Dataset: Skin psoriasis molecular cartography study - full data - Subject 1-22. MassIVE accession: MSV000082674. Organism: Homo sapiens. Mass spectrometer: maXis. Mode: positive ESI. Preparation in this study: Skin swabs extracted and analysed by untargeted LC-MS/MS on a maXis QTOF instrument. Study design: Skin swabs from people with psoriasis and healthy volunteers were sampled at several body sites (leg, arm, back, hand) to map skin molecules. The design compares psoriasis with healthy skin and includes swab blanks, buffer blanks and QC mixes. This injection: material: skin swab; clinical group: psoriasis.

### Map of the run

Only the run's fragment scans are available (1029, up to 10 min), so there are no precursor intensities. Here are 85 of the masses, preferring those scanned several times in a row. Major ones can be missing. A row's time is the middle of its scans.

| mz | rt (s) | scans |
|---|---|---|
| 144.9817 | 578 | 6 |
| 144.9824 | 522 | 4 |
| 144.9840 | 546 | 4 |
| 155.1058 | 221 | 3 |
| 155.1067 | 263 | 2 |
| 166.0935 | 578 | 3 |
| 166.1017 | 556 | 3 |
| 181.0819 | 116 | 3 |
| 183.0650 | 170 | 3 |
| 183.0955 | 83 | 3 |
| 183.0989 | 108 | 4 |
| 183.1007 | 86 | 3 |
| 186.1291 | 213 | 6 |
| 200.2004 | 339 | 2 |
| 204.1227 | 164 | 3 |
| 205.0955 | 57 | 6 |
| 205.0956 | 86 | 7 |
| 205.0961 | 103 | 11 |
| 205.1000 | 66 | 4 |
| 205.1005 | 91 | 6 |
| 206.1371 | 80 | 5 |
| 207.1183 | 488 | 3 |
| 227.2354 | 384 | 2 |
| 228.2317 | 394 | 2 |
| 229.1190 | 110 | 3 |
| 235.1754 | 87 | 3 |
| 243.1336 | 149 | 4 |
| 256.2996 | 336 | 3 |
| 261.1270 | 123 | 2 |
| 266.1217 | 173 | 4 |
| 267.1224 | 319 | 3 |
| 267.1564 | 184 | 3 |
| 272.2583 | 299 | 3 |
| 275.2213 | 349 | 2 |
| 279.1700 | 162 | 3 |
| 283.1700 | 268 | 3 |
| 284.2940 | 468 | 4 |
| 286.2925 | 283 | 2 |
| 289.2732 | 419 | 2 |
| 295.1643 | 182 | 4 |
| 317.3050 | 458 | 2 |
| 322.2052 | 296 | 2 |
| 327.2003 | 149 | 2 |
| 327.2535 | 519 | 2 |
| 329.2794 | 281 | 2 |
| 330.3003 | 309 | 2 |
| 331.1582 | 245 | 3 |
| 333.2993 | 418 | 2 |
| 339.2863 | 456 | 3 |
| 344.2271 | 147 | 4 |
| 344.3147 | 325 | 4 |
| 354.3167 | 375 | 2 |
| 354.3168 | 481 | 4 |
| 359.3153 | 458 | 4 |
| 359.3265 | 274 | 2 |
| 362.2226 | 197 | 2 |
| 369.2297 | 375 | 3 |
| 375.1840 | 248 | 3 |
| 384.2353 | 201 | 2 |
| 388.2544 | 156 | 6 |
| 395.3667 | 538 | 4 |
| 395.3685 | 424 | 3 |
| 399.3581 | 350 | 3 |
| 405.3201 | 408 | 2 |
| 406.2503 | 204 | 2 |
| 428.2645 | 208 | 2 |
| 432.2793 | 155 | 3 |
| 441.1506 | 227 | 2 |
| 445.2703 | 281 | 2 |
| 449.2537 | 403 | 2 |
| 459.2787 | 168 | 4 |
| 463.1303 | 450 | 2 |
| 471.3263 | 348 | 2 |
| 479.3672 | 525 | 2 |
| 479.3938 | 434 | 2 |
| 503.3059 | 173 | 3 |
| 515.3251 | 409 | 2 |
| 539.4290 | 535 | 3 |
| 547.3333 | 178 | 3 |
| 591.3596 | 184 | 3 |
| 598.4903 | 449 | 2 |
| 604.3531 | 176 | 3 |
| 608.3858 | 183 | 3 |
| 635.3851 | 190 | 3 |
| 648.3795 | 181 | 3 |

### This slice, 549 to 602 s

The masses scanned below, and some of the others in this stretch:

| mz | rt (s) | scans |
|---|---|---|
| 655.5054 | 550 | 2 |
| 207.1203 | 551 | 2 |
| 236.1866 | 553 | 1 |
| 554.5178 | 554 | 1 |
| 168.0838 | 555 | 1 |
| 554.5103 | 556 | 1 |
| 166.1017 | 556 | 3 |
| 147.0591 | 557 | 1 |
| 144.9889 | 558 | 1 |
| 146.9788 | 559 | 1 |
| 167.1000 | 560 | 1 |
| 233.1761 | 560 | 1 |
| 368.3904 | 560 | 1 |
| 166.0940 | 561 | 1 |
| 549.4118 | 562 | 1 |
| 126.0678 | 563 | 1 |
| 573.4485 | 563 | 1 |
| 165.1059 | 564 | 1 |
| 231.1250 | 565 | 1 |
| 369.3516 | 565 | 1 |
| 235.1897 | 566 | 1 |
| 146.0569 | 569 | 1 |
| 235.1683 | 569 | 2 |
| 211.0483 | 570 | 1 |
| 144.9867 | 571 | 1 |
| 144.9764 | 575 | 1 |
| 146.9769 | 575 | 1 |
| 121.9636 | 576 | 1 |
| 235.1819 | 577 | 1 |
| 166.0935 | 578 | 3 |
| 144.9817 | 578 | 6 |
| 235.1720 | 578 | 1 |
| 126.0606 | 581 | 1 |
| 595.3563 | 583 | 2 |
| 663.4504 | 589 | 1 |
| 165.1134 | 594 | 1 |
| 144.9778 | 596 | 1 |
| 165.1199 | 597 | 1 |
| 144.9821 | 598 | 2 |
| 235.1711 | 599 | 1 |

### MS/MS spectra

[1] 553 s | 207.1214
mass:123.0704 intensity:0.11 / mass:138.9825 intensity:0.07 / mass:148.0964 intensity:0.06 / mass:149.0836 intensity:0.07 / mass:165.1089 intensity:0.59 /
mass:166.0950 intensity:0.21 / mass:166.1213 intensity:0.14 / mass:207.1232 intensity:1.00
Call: Ion formula probably C8H16N4NaO+. Another ion of the same compound would help confirm this.

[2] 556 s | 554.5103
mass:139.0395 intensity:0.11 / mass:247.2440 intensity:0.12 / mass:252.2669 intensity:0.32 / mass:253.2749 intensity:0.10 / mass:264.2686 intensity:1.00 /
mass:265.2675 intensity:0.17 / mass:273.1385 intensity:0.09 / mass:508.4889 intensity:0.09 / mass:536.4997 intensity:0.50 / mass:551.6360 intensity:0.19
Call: Probably Cer 34:1;O3, C34H67NO4, as [M+H]+.
Annotated peaks:
- 139.0395: C7H7O3+
- 252.2669: C17H34N+
- 264.2686: C18H34N+
- 536.4997: C34H66NO3+ (H2O lost)

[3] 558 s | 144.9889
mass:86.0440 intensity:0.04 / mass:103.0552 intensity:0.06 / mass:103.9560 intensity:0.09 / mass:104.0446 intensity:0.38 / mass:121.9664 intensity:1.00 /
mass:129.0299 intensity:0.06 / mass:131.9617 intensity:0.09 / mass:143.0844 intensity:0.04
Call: Likely inorganic or metal-containing ion.

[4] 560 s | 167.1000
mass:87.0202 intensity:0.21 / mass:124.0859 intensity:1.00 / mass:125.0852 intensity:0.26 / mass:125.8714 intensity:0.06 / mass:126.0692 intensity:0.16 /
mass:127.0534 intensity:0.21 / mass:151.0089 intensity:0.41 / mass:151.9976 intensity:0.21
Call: Ion formula probably C8H12N3O+. What was isolated is the M+1 isotope of that ion.

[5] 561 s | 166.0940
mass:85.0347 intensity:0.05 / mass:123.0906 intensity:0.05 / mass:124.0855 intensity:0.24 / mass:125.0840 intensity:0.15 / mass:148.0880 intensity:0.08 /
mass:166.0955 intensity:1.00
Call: Ion formula probably C6H13N3NaO+. A better scan would help confirm this.

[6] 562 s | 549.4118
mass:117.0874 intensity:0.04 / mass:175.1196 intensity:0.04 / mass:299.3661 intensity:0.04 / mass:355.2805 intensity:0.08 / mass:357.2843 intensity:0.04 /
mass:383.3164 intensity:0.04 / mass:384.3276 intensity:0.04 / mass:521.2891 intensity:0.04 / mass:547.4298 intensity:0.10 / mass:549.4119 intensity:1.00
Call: Ion formula probably C31H58NaO6+. A better scan would help confirm this.

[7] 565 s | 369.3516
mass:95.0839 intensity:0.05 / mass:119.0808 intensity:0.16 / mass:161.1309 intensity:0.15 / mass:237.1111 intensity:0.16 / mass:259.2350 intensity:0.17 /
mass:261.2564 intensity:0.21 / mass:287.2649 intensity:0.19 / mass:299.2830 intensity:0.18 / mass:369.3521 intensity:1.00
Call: Ion formula probably C27H45+. A better scan would help confirm this.

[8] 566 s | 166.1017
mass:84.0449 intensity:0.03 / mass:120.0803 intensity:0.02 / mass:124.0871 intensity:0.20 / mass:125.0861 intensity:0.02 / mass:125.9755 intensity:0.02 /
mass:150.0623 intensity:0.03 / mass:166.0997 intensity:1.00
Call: Not annotated.

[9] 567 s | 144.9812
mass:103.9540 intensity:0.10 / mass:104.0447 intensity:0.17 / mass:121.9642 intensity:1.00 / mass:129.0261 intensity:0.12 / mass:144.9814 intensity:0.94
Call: Ion formula probably C2H7ClO3P+. Much of the strong signal is not assigned to this ion.

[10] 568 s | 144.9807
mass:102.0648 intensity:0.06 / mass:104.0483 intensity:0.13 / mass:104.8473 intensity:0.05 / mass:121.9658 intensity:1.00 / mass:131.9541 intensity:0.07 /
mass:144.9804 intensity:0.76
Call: Ion formula probably C2H7ClO3P+. A better scan would help confirm this. Much of the strong signal is not assigned to this ion.

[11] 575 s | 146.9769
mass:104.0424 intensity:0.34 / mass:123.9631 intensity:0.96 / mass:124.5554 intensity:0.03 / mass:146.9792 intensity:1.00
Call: Likely inorganic or metal-containing ion.

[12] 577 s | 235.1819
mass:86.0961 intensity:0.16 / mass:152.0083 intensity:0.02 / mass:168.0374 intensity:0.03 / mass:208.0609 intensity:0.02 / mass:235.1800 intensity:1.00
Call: Ion C14H23N2O+, likely [M+H]+ of C14H22N2O; structure open. A better scan would help confirm this.
Annotated peaks:
- 86.0961: C5H12N+
- 235.1800: precursor

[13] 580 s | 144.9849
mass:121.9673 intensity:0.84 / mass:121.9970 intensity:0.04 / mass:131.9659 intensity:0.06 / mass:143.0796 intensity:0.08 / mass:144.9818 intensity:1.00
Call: Likely inorganic or metal-containing ion. A better scan would help confirm this.

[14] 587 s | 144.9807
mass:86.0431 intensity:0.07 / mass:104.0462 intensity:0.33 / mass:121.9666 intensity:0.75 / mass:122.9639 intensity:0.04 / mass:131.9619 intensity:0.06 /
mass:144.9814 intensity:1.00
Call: Ion formula probably C2H7ClO3P+. A better scan would help confirm this. Much of the strong signal is not assigned to this ion.

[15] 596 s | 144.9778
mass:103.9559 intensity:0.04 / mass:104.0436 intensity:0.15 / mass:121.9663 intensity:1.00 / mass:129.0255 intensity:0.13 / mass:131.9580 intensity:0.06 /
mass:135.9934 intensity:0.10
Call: Likely inorganic or metal-containing ion. A better scan would help confirm this.

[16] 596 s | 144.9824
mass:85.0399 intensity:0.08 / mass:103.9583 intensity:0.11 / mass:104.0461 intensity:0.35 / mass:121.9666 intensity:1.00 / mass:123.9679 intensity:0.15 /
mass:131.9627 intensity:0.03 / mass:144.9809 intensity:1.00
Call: Likely inorganic or metal-containing ion.

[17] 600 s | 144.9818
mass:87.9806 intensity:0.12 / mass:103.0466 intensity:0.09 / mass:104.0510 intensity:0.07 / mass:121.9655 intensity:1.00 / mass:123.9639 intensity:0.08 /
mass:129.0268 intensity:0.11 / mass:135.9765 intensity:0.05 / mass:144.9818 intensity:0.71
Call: Ion formula probably C2H7ClO3P+. Much of the strong signal is not assigned to this ion.

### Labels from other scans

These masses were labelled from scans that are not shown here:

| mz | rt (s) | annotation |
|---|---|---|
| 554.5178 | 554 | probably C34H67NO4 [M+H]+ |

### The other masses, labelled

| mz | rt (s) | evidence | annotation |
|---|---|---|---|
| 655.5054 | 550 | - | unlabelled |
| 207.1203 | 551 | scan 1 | tentatively C8H16N4NaO+ |
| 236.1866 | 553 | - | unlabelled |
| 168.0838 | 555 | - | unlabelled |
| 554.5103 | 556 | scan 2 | likely Cer 34:1;O3, C34H67NO4 [M+H]+ |
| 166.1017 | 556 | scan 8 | unlabelled |
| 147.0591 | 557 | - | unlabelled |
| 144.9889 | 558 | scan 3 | probably an inorganic or metal-containing ion |
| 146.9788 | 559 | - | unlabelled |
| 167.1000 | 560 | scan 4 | perhaps an isotope peak of C8H12N3O+ |
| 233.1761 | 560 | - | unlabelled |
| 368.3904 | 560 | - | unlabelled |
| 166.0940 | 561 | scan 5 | tentatively C6H13N3NaO+ |
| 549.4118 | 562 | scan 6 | tentatively C31H58NaO6+ |
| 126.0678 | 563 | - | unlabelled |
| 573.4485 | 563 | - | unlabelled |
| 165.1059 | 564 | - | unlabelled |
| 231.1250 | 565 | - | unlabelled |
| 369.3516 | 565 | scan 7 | tentatively C27H45+ |
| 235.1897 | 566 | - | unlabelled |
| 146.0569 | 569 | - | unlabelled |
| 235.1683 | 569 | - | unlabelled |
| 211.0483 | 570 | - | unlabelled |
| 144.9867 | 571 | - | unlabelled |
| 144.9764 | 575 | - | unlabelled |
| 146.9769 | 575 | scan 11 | probably an inorganic or metal-containing ion |
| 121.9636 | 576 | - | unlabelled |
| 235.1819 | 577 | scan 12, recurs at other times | probably C14H22N2O [M+H]+ (perhaps background, or a peak's tail) |
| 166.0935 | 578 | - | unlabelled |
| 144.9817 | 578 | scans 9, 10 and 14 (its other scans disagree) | tentatively C2H7ClO3P+ (the spectrum may be mixed) |
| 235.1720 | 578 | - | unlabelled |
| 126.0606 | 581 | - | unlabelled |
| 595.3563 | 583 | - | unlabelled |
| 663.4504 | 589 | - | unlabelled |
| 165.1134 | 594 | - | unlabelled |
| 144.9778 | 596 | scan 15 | probably an inorganic or metal-containing ion |
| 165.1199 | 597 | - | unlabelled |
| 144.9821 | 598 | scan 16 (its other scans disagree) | probably an inorganic or metal-containing ion |
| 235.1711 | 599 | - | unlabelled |